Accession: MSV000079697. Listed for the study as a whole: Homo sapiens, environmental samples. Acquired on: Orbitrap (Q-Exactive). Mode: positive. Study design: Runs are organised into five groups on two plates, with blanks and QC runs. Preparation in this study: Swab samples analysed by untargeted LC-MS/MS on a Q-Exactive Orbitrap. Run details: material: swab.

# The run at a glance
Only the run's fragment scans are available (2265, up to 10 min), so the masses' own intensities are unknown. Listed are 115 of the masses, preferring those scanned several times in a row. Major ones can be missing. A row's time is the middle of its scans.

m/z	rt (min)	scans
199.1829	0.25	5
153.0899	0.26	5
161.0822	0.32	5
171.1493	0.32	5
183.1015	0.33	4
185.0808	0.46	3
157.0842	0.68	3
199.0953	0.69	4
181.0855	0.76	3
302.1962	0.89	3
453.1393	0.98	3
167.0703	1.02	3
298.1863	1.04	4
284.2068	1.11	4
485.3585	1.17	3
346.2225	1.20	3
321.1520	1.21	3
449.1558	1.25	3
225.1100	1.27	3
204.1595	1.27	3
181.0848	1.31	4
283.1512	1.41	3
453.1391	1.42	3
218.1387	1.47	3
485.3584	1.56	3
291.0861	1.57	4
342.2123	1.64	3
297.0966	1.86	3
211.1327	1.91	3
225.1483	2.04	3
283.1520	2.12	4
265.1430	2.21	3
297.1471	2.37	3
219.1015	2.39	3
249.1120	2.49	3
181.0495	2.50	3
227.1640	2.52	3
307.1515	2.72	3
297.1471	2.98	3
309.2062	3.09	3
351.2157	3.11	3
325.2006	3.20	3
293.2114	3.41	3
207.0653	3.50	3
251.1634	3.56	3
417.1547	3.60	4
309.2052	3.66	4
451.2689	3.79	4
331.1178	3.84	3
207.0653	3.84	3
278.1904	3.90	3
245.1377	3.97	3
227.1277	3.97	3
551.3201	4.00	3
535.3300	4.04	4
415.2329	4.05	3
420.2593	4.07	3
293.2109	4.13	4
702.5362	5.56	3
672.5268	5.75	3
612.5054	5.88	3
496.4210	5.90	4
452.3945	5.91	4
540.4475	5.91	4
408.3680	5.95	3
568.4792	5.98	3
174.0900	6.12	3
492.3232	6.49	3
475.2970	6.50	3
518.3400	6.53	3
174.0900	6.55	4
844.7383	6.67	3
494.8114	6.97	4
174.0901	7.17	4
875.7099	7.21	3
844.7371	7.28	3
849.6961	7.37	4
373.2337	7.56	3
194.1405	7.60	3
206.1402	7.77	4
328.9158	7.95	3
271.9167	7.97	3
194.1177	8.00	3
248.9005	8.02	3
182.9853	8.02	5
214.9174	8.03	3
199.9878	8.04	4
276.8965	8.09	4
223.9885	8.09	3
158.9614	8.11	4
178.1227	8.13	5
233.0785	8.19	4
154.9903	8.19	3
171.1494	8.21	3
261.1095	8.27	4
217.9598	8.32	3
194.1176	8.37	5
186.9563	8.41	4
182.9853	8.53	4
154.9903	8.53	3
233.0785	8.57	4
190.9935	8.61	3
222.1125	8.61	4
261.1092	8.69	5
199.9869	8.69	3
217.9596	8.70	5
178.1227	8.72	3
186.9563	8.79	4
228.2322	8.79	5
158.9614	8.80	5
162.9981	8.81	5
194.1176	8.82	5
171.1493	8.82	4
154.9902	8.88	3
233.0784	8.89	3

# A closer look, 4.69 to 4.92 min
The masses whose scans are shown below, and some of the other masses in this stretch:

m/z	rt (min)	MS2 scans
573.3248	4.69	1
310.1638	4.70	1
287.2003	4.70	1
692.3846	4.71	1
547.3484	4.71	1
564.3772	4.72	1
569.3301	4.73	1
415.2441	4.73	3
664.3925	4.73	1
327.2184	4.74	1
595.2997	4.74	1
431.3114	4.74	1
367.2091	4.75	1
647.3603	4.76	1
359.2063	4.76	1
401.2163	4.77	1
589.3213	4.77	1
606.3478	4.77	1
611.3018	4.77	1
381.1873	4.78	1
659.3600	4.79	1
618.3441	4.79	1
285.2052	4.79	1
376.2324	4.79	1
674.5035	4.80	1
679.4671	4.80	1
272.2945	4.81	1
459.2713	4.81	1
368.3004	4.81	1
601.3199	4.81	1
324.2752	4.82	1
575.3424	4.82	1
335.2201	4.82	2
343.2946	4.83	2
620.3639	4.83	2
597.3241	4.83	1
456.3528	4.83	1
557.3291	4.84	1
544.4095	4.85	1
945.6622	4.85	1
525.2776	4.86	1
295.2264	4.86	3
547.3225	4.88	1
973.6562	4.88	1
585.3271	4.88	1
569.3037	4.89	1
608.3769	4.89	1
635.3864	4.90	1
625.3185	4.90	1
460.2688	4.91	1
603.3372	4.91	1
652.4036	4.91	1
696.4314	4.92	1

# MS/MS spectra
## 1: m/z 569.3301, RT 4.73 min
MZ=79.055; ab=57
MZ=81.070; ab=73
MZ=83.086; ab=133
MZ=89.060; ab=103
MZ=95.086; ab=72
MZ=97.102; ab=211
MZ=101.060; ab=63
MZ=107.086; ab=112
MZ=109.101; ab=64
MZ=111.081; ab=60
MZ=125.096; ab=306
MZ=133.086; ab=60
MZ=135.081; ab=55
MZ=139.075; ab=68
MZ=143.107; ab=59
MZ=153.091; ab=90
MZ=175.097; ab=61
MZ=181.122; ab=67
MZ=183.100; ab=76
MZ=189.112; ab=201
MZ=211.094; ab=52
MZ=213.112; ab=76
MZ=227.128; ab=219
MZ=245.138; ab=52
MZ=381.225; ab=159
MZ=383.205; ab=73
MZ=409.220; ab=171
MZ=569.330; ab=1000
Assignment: Ion formula probably C28H50NaO10+.
Peak formulas, by exact mass: 79.055 C6H7+; 81.070 C6H9+; 83.086 C6H11+; 89.060 C4H9O2+; 95.086 C7H11+; 97.102 C7H13+; 101.060 C5H9O2+; 107.086 C8H11+; 109.101 C8H13+; 111.081 C7H11O+; 125.096 C8H13O+; 133.086 C6H13O3+; 135.081 C9H11O+; 139.075 C8H11O2+; 143.107 C8H15O2+; 153.091 C9H13O2+; 175.097 C8H15O4+; 181.122 C11H17O2+; 183.100 C8H16NaO3+; 189.112 C9H17O4+; 211.094 C9H16NaO4+; 213.112 C11H17O4+; 227.128 C12H19O4+; 245.138 C12H21O5+; 381.225 C19H34NaO6+ loss of C9H16O4; 383.205 C18H32NaO7+ loss of C10H18O3; 409.220 C20H34NaO7+ loss of C8H16O3; 569.330 C28H50NaO10+ precursor

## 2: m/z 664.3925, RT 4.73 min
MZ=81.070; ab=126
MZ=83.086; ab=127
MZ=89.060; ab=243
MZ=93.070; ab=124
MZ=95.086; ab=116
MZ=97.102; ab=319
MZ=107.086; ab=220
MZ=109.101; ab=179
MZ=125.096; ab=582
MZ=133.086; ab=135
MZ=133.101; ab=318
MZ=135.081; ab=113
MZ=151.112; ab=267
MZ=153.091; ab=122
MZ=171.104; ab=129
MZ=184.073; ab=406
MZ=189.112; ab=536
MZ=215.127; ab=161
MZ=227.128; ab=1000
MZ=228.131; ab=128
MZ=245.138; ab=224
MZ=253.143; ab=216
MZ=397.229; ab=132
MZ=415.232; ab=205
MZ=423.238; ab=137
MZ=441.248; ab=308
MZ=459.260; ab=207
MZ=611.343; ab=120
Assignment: Small ions: 151.112 C10H15O+, 135.081 C9H11O+, 133.101 C10H13+, 133.086 C6H13O3+, 125.096 C8H13O+, 109.101 C8H13+, 107.086 C8H11+, 97.102 C7H13+, 95.086 C7H11+, 93.070 C7H9+, 89.060 C4H9O2+, 83.086 C6H11+, 81.070 C6H9+. Possible markers: 89.060 (polyethylene glycol unit).

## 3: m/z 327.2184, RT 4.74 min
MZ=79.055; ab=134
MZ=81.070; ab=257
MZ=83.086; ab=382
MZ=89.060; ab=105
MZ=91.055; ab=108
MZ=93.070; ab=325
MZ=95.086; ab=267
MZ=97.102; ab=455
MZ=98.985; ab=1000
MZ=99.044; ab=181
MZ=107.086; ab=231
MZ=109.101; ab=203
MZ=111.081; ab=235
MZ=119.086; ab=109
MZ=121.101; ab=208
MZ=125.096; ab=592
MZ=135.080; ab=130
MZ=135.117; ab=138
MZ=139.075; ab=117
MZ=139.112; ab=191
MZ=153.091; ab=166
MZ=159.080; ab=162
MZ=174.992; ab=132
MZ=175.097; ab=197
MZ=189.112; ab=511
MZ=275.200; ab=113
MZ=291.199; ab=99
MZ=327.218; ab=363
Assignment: Ion formula probably C18H31O5+.
Peak formulas, by exact mass: 79.055 C6H7+; 81.070 C6H9+; 83.086 C6H11+; 91.055 C7H7+; 93.070 C7H9+; 95.086 C7H11+; 97.102 C7H13+; 99.044 C5H7O2+; 107.086 C8H11+; 109.101 C8H13+; 111.081 C7H11O+; 119.086 C9H11+; 121.101 C9H13+; 125.096 C8H13O+; 135.080 C9H11O+ loss of C9H20O4; 135.117 C10H15+ loss of C8H16O5; 139.075 C8H11O2+ loss of C10H20O3; 139.112 C9H15O+ loss of C9H16O4; 153.091 C9H13O2+ loss of C9H18O3; 159.080 C11H11O+; 175.097 C8H15O4+ loss of C10H16O; 189.112 C9H17O4+ loss of C9H14O; 327.218 C18H31O5+ precursor

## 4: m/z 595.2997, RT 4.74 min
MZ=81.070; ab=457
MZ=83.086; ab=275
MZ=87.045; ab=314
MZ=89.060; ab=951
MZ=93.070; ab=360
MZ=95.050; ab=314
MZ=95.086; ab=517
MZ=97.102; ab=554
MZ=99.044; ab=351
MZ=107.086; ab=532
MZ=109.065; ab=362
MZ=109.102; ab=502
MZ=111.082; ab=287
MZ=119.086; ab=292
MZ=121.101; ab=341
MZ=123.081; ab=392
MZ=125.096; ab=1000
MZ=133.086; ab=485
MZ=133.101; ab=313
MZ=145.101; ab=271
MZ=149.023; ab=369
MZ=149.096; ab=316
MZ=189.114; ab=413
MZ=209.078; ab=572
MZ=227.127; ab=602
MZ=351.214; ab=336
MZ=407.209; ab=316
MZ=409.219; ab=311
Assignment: Small ions: 145.101 C11H13+, 133.101 C10H13+, 133.086 C6H13O3+, 125.096 C8H13O+, 123.081 C8H11O+, 121.101 C9H13+, 119.086 C9H11+, 109.102 C8H13+, 109.065 C7H9O+, 107.086 C8H11+, 99.044 C5H7O2+, 97.102 C7H13+, 95.086 C7H11+, 95.050 C6H7O+, 93.070 C7H9+, 89.060 C4H9O2+, 87.045 C4H7O2+, 83.086 C6H11+, 81.070 C6H9+. Possible markers: 133.086 (polyethylene glycol unit), 89.060 (polyethylene glycol unit).

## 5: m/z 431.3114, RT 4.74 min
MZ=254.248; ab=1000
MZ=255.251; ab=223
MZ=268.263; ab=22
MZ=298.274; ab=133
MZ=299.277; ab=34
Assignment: Ion C22H43N2O6+, likely [M+H]+ of C22H42N2O6; structure open. This scan alone may not settle the call.
Ranked candidates for C22H42N2O6 [M+H]+: CCCCCCCCCCCCCC(=O)N(CCO)CCN(CC(=O)O)CC(=O)O: 0.37; something else: 0.63
Peak formulas, by exact mass: 254.248 C16H32NO+ loss of C6H11NO5; 298.274 C18H36NO2+ loss of C4H7NO4

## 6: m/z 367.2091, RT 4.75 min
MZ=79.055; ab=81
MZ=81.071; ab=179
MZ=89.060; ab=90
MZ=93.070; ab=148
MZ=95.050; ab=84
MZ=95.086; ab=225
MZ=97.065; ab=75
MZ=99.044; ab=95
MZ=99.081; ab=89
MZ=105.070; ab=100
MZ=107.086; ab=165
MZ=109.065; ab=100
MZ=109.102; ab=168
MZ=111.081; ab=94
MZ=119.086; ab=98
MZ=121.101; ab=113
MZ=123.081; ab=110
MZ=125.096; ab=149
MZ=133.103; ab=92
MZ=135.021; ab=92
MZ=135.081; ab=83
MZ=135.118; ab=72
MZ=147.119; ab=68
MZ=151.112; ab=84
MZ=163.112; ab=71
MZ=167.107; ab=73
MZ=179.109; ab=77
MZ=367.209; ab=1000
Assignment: Ion C18H32NaO6+, likely [M+Na]+ of C18H32O6; structure open. This scan alone may not settle the call.
Peak formulas, by exact mass: 79.055 C6H7+; 81.071 C6H9+; 89.060 C4H9O2+; 93.070 C7H9+; 95.050 C6H7O+; 95.086 C7H11+; 97.065 C6H9O+; 99.044 C5H7O2+; 99.081 C6H11O+; 105.070 C8H9+; 107.086 C8H11+; 109.065 C7H9O+; 109.102 C8H13+; 111.081 C7H11O+; 119.086 C9H11+; 121.101 C9H13+; 123.081 C8H11O+; 125.096 C8H13O+; 135.081 C9H11O+; 151.112 C10H15O+; 163.112 C11H15O+; 167.107 C10H15O2+; 367.209 C18H32NaO6+ precursor

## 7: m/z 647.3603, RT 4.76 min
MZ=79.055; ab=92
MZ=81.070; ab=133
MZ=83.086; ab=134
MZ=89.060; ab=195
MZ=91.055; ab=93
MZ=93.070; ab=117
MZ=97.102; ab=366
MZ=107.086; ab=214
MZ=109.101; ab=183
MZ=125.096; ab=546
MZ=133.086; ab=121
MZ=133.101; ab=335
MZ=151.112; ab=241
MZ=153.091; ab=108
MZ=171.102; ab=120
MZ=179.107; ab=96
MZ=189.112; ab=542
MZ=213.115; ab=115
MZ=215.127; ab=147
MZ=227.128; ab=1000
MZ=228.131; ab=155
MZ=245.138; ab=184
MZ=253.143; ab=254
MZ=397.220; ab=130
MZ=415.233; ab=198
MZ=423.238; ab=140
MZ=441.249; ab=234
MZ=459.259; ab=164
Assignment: Small ions: 171.102 C9H15O3+, 151.112 C10H15O+, 133.101 C10H13+, 133.086 C6H13O3+, 125.096 C8H13O+, 109.101 C8H13+, 107.086 C8H11+, 97.102 C7H13+, 93.070 C7H9+, 91.055 C7H7+, 89.060 C4H9O2+, 83.086 C6H11+, 81.070 C6H9+, 79.055 C6H7+. Possible markers: 89.060 (polyethylene glycol unit).

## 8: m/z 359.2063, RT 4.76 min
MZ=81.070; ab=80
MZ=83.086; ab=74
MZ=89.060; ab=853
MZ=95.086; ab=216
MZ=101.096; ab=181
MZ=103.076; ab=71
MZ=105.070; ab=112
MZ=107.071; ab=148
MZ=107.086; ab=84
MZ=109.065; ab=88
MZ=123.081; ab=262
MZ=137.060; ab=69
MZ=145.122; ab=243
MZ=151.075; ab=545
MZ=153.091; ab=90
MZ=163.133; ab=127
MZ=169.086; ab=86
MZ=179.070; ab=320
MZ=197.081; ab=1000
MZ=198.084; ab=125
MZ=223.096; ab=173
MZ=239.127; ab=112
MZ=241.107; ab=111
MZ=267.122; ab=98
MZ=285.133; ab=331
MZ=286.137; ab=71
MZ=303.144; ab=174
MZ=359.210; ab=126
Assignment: Ion C18H31O7+, likely [M+H]+ of C18H30O7; structure open.
Peak formulas, by exact mass: 81.070 C6H9+; 83.086 C6H11+; 89.060 C4H9O2+; 95.086 C7H11+; 101.096 C6H13O+; 103.076 C5H11O2+; 105.070 C8H9+; 107.071 C4H11O3+; 107.086 C8H11+; 109.065 C7H9O+; 123.081 C8H11O+; 137.060 C8H9O2+; 145.122 C8H17O2+; 151.075 C9H11O2+; 153.091 C9H13O2+; 163.133 C8H19O3+ loss of C10H12O4; 169.086 C9H13O3+ loss of C9H18O4; 179.070 C10H11O3+; 197.081 C10H13O4+ loss of C8H18O3; 239.127 C13H19O4+ loss of C5H12O3; 241.107 C12H17O5+ loss of C6H14O2; 285.133 C14H21O6+ loss of C4H10O; 303.144 C14H23O7+ loss of C4H8; 359.210 C18H31O7+ precursor

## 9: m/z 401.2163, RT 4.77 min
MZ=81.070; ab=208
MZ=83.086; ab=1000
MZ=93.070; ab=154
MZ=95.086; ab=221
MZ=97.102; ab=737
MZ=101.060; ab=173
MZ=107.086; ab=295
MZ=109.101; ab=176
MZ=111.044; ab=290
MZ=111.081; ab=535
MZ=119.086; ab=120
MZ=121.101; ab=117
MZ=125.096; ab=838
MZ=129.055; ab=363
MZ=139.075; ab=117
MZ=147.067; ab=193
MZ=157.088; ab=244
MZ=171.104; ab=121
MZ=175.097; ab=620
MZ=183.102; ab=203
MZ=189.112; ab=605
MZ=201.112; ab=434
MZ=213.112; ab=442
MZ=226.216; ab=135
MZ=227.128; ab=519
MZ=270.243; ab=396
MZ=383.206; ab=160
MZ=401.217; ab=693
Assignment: Ion formula C20H33O8+; adduct and structure open. This scan alone may not settle the call.
Peak formulas, by exact mass: 81.070 C6H9+; 83.086 C6H11+; 93.070 C7H9+; 95.086 C7H11+; 97.102 C7H13+; 101.060 C5H9O2+; 107.086 C8H11+; 109.101 C8H13+; 111.044 C6H7O2+; 111.081 C7H11O+; 119.086 C9H11+; 121.101 C9H13+; 125.096 C8H13O+; 129.055 C6H9O3+; 139.075 C8H11O2+; 175.097 C8H15O4+; 183.102 C10H15O3+; 189.112 C9H17O4+; 201.112 C10H17O4+; 213.112 C11H17O4+ loss of C9H16O4; 227.128 C12H19O4+ loss of C8H14O4; 383.206 C20H31O7+ loss of H2O; 401.217 C20H33O8+ precursor

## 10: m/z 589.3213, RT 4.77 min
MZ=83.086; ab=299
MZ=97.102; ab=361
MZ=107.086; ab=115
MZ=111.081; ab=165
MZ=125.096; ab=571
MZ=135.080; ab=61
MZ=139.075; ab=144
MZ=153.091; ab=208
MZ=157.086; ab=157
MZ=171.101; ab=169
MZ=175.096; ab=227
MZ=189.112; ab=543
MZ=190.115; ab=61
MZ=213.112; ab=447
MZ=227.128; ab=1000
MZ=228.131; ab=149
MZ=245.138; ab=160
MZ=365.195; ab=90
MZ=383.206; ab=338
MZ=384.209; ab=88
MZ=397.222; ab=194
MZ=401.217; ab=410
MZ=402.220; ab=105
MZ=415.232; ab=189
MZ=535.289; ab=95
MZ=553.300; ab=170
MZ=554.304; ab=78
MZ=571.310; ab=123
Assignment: Ion formula probably C29H49O12+.
Peak formulas, by exact mass: 83.086 C6H11+; 97.102 C7H13+; 107.086 C8H11+; 111.081 C7H11O+; 125.096 C8H13O+; 135.080 C9H11O+; 139.075 C8H11O2+; 153.091 C9H13O2+; 157.086 C8H13O3+; 171.101 C9H15O3+; 175.096 C8H15O4+; 189.112 C9H17O4+; 213.112 C11H17O4+; 227.128 C12H19O4+; 245.138 C12H21O5+; 365.195 C20H29O6+; 383.206 C20H31O7+; 397.222 C21H33O7+ loss of C8H16O5; 401.217 C20H33O8+ loss of C9H16O4; 415.232 C21H35O8+ loss of C8H14O4; 535.289 C29H43O9+ loss of 3 H2O; 553.300 C29H45O10+ loss of 2 H2O; 571.310 C29H47O11+ loss of H2O

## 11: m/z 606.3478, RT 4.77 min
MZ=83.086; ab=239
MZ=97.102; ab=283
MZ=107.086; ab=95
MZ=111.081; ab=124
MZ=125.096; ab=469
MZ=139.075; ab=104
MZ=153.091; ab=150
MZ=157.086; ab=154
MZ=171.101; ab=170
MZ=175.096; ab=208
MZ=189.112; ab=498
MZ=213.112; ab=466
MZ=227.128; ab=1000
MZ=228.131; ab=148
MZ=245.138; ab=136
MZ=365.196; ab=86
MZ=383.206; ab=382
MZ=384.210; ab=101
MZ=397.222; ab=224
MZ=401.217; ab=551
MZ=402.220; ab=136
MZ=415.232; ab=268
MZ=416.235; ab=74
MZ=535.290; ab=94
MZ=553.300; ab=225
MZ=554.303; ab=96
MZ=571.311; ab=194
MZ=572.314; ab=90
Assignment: Ion formula probably C29H52NO12+.
Peak formulas, by exact mass: 83.086 C6H11+; 97.102 C7H13+; 107.086 C8H11+; 111.081 C7H11O+; 125.096 C8H13O+; 139.075 C8H11O2+; 153.091 C9H13O2+; 157.086 C8H13O3+; 171.101 C9H15O3+; 175.096 C8H15O4+; 189.112 C9H17O4+; 213.112 C11H17O4+; 227.128 C12H19O4+; 245.138 C12H21O5+; 383.206 C20H31O7+; 397.222 C21H33O7+; 401.217 C20H33O8+; 415.232 C21H35O8+ loss of C8H17NO4; 535.290 C29H43O9+; 553.300 C29H45O10+ loss of 2 H2O + NH3; 571.311 C29H47O11+ loss of H2O + NH3

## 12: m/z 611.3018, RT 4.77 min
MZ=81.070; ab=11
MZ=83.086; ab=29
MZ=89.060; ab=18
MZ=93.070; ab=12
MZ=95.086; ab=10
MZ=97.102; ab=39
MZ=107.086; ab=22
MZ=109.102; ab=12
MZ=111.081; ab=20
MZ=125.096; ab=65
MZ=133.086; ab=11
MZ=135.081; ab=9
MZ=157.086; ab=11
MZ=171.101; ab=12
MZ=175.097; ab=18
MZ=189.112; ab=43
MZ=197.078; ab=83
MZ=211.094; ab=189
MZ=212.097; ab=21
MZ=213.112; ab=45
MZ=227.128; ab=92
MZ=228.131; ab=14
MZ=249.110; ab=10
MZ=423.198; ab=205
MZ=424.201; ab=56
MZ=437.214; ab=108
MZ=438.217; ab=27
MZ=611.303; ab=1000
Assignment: Ion formula probably C29H48NaO12+.
Peak formulas, by exact mass: 81.070 C6H9+; 83.086 C6H11+; 89.060 C4H9O2+; 93.070 C7H9+; 95.086 C7H11+; 97.102 C7H13+; 107.086 C8H11+; 109.102 C8H13+; 111.081 C7H11O+; 125.096 C8H13O+; 133.086 C6H13O3+; 135.081 C9H11O+; 157.086 C8H13O3+; 171.101 C9H15O3+; 175.097 C8H15O4+; 189.112 C9H17O4+; 197.078 C8H14NaO4+; 211.094 C9H16NaO4+; 213.112 C11H17O4+; 227.128 C12H19O4+; 249.110 C12H18NaO4+; 423.198 C20H32NaO8+ loss of C9H16O4; 437.214 C21H34NaO8+ loss of C8H14O4; 611.303 C29H48NaO12+ precursor

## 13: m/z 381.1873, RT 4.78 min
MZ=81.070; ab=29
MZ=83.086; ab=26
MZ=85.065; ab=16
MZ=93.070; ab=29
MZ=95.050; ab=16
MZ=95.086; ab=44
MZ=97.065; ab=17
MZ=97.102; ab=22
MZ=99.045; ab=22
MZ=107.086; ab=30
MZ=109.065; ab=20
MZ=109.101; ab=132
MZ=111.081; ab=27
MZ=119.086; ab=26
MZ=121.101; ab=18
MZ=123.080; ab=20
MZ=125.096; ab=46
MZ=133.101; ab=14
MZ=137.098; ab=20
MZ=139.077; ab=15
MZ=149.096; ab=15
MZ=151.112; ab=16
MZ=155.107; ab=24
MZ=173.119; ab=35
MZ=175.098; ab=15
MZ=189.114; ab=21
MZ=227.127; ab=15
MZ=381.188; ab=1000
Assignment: Comes out with scan 8, and together they fit one molecule, C18H30O7, as [M+H]+ there and [M+Na]+ here. So this ion is probably C18H30NaO7+.
Peak formulas, by exact mass: 81.070 C6H9+; 83.086 C6H11+; 85.065 C5H9O+; 93.070 C7H9+; 95.050 C6H7O+; 95.086 C7H11+; 97.065 C6H9O+; 97.102 C7H13+; 99.045 C5H7O2+; 107.086 C8H11+; 109.065 C7H9O+; 109.101 C8H13+; 111.081 C7H11O+; 119.086 C9H11+; 121.101 C9H13+; 123.080 C8H11O+; 125.096 C8H13O+; 133.101 C10H13+; 149.096 C10H13O+; 151.112 C10H15O+; 155.107 C9H15O2+; 227.127 C12H19O4+ loss of C6H11NaO3; 381.188 C18H30NaO7+ precursor

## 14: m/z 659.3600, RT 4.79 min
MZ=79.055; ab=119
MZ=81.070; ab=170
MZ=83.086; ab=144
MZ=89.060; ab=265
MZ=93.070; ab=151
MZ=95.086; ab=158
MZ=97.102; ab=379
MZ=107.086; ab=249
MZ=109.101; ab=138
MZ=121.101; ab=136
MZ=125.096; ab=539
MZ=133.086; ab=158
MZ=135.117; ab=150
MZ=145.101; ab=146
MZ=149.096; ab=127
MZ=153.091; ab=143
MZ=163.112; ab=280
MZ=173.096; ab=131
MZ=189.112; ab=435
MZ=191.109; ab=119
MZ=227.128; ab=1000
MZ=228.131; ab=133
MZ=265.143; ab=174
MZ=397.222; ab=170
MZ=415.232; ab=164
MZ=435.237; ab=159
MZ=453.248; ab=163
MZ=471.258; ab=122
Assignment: Ion formula probably C31H56NaO13+. This spectrum alone may not be enough to confirm it.
Peak formulas, by exact mass: 79.055 C6H7+; 81.070 C6H9+; 83.086 C6H11+; 89.060 C4H9O2+; 93.070 C7H9+; 95.086 C7H11+; 97.102 C7H13+; 107.086 C8H11+; 109.101 C8H13+; 121.101 C9H13+; 125.096 C8H13O+; 133.086 C6H13O3+; 135.117 C10H15+; 145.101 C11H13+; 149.096 C10H13O+; 153.091 C9H13O2+; 163.112 C11H15O+; 173.096 C12H13O+; 189.112 C9H17O4+; 227.128 C12H19O4+; 265.143 C15H21O4+; 397.222 C21H33O7+; 435.237 C22H36NaO7+; 453.248 C22H38NaO8+

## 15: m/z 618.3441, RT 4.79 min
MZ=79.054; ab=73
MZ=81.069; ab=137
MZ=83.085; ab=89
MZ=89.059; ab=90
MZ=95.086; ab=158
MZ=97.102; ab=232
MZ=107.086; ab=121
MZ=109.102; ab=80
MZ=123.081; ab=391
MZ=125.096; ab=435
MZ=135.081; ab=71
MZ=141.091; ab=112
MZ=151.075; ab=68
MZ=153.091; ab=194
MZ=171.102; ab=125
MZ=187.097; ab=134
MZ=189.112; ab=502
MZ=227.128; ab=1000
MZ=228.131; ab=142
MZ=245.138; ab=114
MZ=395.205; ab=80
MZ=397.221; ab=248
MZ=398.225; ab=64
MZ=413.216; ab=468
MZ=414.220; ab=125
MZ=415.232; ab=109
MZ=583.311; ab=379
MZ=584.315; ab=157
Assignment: Small ions: 171.102 C9H15O3+, 141.091 C8H13O2+, 135.081 C9H11O+, 125.096 C8H13O+, 123.081 C8H11O+, 109.102 C8H13+, 107.086 C8H11+, 97.102 C7H13+, 95.086 C7H11+, 89.059 C4H9O2+, 83.085 C6H11+, 81.069 C6H9+, 79.054 C6H7+.

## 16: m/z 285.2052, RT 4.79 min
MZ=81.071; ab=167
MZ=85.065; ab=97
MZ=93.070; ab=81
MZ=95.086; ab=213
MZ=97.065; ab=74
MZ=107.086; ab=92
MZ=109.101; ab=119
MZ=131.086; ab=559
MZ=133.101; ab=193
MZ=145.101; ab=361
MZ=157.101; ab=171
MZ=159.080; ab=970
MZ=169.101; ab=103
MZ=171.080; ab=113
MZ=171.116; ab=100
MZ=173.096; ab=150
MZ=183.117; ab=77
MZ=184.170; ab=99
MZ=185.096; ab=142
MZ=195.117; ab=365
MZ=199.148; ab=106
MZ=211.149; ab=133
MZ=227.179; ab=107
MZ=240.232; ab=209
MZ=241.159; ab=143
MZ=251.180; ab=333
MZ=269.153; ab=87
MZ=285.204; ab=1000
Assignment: Small ions: 109.101 C8H13+, 107.086 C8H11+, 97.065 C6H9O+, 95.086 C7H11+, 93.070 C7H9+, 85.065 C5H9O+, 81.071 C6H9+.

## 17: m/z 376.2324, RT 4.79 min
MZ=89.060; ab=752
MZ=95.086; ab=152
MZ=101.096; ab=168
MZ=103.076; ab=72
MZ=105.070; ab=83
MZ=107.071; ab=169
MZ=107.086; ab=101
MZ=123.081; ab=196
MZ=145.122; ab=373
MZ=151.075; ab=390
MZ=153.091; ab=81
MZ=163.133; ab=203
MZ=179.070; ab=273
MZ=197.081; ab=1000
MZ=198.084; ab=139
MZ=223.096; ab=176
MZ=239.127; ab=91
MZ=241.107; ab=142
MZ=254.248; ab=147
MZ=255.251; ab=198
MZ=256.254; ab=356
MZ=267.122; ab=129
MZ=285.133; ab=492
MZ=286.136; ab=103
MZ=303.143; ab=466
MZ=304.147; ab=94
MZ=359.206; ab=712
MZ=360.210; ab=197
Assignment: Elutes with scan 8, and the two masses fit one molecule, C18H30O7, as [M+H]+ there and [M+NH4]+ here. The ion is then C18H34NO7+.
Peak formulas, by exact mass: 89.060 C4H9O2+; 95.086 C7H11+; 101.096 C6H13O+; 103.076 C5H11O2+; 105.070 C8H9+; 107.071 C4H11O3+; 107.086 C8H11+; 123.081 C8H11O+; 145.122 C8H17O2+; 151.075 C9H11O2+; 153.091 C9H13O2+; 163.133 C8H19O3+; 179.070 C10H11O3+; 197.081 C10H13O4+; 254.248 C16H32NO+ loss of C2H2O6; 303.143 C14H23O7+ loss of C4H11N; 359.206 C18H31O7+ loss of NH3

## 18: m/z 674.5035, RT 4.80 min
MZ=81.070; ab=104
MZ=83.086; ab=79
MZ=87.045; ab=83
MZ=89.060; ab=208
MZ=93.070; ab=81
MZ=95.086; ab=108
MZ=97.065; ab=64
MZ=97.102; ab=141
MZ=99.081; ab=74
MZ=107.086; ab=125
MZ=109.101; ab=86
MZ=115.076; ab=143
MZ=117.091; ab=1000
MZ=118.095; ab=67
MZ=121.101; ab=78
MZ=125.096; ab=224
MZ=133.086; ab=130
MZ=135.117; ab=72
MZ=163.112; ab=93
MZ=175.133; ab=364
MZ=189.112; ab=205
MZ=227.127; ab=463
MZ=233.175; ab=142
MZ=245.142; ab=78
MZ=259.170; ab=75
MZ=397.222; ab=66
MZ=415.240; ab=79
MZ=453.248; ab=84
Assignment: [M+NH4]+ of C33H68O12; best candidate, uncertain: PPG (11), CC(O)COC(C)COC(C)COC(C)COC(C)COC(C)COC(C)COC(C)COC(C)COC(C)COC(C)CO. This scan alone may not settle the call.
Ranked candidates for C33H68O12 [M+NH4]+: PPG (11), CC(O)COC(C)COC(C)COC(C)COC(C)COC(C)COC(C)COC(C)COC(C)COC(C)COC(C)CO: 0.65; something else: 0.35
Peak formulas, by exact mass: 81.070 C6H9+; 83.086 C6H11+; 87.045 C4H7O2+; 89.060 C4H9O2+; 93.070 C7H9+; 95.086 C7H11+; 97.065 C6H9O+; 97.102 C7H13+; 99.081 C6H11O+; 107.086 C8H11+; 109.101 C8H13+; 115.076 C6H11O2+; 117.091 C6H13O2+; 121.101 C9H13+; 125.096 C8H13O+; 133.086 C6H13O3+; 135.117 C10H15+; 163.112 C11H15O+; 175.133 C9H19O3+; 189.112 C9H17O4+; 227.127 C12H19O4+; 233.175 C12H25O4+; 259.170 C17H23O2+

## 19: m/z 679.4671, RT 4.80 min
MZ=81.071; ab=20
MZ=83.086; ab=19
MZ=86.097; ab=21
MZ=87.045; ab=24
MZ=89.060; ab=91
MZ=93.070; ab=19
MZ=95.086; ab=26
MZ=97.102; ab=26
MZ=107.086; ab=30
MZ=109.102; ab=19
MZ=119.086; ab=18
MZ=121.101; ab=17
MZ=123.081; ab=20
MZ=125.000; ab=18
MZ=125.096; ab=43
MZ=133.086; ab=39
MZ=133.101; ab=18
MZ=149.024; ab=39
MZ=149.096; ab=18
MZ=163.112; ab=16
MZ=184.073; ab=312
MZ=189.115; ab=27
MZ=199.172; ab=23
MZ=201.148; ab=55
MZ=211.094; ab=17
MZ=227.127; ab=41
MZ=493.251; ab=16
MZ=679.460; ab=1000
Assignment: Small ions: 163.112 C11H15O+, 149.096 C10H13O+, 133.101 C10H13+, 133.086 C6H13O3+, 125.096 C8H13O+, 123.081 C8H11O+, 121.101 C9H13+, 119.086 C9H11+, 109.102 C8H13+, 107.086 C8H11+, 97.102 C7H13+, 95.086 C7H11+, 93.070 C7H9+, 89.060 C4H9O2+, 87.045 C4H7O2+, 86.097 C5H12N+, 83.086 C6H11+, 81.071 C6H9+. Possible markers: 89.060 (polyethylene glycol unit).

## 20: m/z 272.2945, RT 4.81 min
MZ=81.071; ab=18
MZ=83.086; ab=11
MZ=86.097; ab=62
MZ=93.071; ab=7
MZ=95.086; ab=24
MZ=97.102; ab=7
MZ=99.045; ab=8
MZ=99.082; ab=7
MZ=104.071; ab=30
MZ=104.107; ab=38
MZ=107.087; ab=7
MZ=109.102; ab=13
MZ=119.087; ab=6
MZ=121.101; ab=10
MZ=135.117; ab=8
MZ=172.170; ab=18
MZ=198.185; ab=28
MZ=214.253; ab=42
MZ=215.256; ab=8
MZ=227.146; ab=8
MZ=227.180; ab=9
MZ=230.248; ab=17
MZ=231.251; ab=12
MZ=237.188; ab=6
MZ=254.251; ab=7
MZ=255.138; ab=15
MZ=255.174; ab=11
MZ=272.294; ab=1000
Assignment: Ion formula C17H38NO+; adduct and structure open. This scan alone may not settle the call.
Ranked candidates for C17H38NO [M]+: dodecyl-(2-hydroxypropyl)-dimethylazanium, CCCCCCCCCCCC[N+](C)(C)CC(C)O: 0.09; dodecyl-(3-hydroxypropyl)-dimethylazanium, CCCCCCCCCCCC[N+](C)(C)CCCO: 0.03; something else: 0.88
Peak formulas, by exact mass: 81.071 C6H9+; 83.086 C6H11+; 86.097 C5H12N+ loss of C12H26O; 95.086 C7H11+; 104.107 C5H14NO+ loss of C12H24; 109.102 C8H13+; 172.170 C10H22NO+ loss of C7H16; 214.253 C14H32N+ loss of C3H6O; 230.248 C14H32NO+ loss of C3H6; 272.294 C17H38NO+ precursor

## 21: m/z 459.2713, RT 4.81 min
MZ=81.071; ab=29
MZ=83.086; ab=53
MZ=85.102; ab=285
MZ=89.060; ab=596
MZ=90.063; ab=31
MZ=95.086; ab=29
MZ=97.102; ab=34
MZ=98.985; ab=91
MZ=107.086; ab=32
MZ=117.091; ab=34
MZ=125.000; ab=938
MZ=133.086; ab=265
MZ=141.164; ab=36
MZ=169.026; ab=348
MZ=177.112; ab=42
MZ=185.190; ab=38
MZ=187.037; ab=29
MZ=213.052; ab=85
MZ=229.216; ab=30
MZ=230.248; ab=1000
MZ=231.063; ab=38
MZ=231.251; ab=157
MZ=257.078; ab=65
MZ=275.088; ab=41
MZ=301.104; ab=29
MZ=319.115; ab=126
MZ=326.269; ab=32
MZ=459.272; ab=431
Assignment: Ion formula C20H44O9P+; adduct and structure open.
Peak formulas, by exact mass: 83.086 C6H11+; 85.102 C6H13+; 89.060 C4H9O2+; 98.985 H4O4P+; 125.000 C2H6O4P+; 133.086 C6H13O3+; 169.026 C4H10O5P+; 177.112 C8H17O4+; 213.052 C6H14O6P+; 257.078 C8H18O7P+; 275.088 C8H20O8P+ loss of C12H24O; 319.115 C10H24O9P+ loss of C10H20; 459.272 C20H44O9P+ precursor

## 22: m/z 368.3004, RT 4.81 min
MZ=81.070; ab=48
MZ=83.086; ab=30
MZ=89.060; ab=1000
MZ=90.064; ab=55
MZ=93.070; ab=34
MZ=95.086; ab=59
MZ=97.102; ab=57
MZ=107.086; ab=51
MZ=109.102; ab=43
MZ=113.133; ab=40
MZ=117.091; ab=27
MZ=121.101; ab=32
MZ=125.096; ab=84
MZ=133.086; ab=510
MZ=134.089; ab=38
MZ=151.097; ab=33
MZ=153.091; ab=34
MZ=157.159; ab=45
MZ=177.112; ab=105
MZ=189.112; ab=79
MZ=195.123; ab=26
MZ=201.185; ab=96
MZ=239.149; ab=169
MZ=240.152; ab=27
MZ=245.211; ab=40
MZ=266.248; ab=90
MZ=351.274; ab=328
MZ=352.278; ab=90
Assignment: [M+NH4]+ of C18H38O6; a weak lead is 3,6,9,12,15-Pentaoxatricosan-1-ol, CCCCCCCCOCCOCCOCCOCCOCCO or something close to it.
Ranked candidates for C18H38O6 [M+NH4]+: 3,6,9,12,15-Pentaoxatricosan-1-ol, CCCCCCCCOCCOCCOCCOCCOCCO: 0.36; something else: 0.64
Peak formulas, by exact mass: 81.070 C6H9+; 89.060 C4H9O2+; 95.086 C7H11+; 97.102 C7H13+; 107.086 C8H11+; 109.102 C8H13+; 113.133 C8H17+; 125.096 C8H13O+; 133.086 C6H13O3+; 157.159 C10H21O+; 177.112 C8H17O4+; 189.112 C9H17O4+; 201.185 C12H25O2+; 239.149 C10H23O6+ loss of C8H19N; 266.248 C17H32NO+; 351.274 C18H39O6+ loss of NH3

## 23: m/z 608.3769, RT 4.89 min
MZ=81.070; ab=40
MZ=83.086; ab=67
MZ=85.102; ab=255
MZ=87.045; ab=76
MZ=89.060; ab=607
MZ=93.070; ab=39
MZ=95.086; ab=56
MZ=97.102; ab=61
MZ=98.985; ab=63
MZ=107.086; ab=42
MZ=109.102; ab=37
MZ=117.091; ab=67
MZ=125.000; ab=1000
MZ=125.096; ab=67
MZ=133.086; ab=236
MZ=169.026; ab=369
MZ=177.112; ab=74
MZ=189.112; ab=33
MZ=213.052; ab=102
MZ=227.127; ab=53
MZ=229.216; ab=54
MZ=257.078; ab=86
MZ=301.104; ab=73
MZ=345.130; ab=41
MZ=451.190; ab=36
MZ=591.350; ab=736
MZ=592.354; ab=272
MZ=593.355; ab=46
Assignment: Ion C26H59NO12P+, likely [M+NH4]+ of C26H55O12P; structure open.
Ranked candidates for C26H55O12P [M+NH4]+: CCCCCCCCCCOCCOCCOCCOCCOCCOCCOCCOCCOP(=O)(O)O (in silico): 0.13; something else: 0.87
Peak formulas, by exact mass: 81.070 C6H9+; 83.086 C6H11+; 85.102 C6H13+; 87.045 C4H7O2+; 89.060 C4H9O2+; 95.086 C7H11+; 97.102 C7H13+; 98.985 H4O4P+; 107.086 C8H11+; 117.091 C6H13O2+; 125.000 C2H6O4P+; 125.096 C8H13O+; 133.086 C6H13O3+; 169.026 C4H10O5P+; 177.112 C8H17O4+; 213.052 C6H14O6P+; 227.127 C12H19O4+; 229.216 C14H29O2+; 257.078 C8H18O7P+; 301.104 C10H22O8P+; 591.350 C26H56O12P+ loss of NH3

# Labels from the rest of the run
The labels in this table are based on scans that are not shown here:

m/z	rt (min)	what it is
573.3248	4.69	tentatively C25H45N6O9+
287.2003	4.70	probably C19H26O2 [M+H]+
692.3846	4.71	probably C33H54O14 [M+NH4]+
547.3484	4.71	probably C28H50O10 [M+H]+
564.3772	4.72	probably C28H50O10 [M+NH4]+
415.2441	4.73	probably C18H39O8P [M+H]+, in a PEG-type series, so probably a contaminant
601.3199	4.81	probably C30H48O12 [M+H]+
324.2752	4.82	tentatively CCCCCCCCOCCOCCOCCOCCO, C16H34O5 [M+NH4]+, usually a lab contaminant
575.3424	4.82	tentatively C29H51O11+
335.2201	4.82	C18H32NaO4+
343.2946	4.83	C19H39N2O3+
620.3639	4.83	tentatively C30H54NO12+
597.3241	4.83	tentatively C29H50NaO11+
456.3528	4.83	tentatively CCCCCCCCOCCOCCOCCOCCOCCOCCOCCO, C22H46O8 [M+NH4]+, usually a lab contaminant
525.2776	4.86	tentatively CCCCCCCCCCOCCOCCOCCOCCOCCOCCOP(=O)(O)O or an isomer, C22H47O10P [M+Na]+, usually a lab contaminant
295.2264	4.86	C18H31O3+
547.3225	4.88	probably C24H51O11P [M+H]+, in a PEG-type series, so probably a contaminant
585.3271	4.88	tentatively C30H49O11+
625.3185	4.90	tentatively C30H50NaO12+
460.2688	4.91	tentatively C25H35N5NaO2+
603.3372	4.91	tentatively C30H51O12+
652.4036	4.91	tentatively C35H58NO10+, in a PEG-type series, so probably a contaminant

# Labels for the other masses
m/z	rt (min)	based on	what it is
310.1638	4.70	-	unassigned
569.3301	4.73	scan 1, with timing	probably [M+Na]+ of the molecule that gives 547.3484 (C28H50O10)
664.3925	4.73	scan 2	unassigned
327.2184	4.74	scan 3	tentatively C18H31O5+
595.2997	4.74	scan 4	unassigned
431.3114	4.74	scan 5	probably C22H42N2O6 [M+H]+
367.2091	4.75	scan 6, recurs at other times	probably C18H32O6 [M+Na]+ (perhaps background, or a peak's tail)
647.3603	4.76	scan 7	unassigned
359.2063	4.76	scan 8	probably C18H30O7 [M+H]+
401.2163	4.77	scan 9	probably C20H33O8+
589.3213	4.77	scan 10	tentatively C29H49O12+
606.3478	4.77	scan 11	tentatively C29H52NO12+
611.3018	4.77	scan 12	tentatively C29H48NaO12+
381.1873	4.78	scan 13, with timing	probably [M+Na]+ of the molecule that gives 359.2063 (C18H30O7)
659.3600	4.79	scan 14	tentatively C31H56NaO13+
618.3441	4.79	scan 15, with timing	probably [M+NH4]+ of the molecule that gives 601.3199 (C30H48O12)
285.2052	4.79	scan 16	unassigned
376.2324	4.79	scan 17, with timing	probably [M+NH4]+ of the molecule that gives 359.2063 (C18H30O7)
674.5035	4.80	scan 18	tentatively PPG (11), C33H68O12 [M+NH4]+, usually a lab contaminant
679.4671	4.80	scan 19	unassigned
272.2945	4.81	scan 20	probably C17H38NO+
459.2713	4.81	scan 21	C20H44O9P+, in a PEG-type series, so probably a contaminant
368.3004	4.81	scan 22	tentatively 3,6,9,12,15-Pentaoxatricosan-1-ol or an isomer, C18H38O6 [M+NH4]+, usually a lab contaminant
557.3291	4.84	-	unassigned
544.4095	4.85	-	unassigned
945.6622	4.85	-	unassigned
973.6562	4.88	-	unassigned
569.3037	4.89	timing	probably [M+Na]+ of the molecule that gives 547.3225 (C24H51O11P), in a PEG-type series, so probably a contaminant
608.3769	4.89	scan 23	probably C26H55O12P [M+NH4]+, in a PEG-type series, so probably a contaminant
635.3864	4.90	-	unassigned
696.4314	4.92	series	likely a PEG-type polymer or detergent, one of a series 44.026 Da apart in neutral mass

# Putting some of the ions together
- At 4.71 min, 2 masses probably come from one molecule, C28H50O10: 547.3484 [M+H]+ and 569.3301 [M+Na]+.
- At 4.76 min, 3 masses probably come from one molecule, C18H30O7: 359.2063 [M+H]+, 381.1873 [M+Na]+ and 376.2324 [M+NH4]+.
- At 4.81 min, 2 masses probably come from one molecule, C30H48O12: 601.3199 [M+H]+ and 618.3441 [M+NH4]+.
- At 4.88 min, 2 masses probably come from one molecule, C24H51O11P, in a PEG-type series, so probably a contaminant: 547.3225 [M+H]+ and 569.3037 [M+Na]+.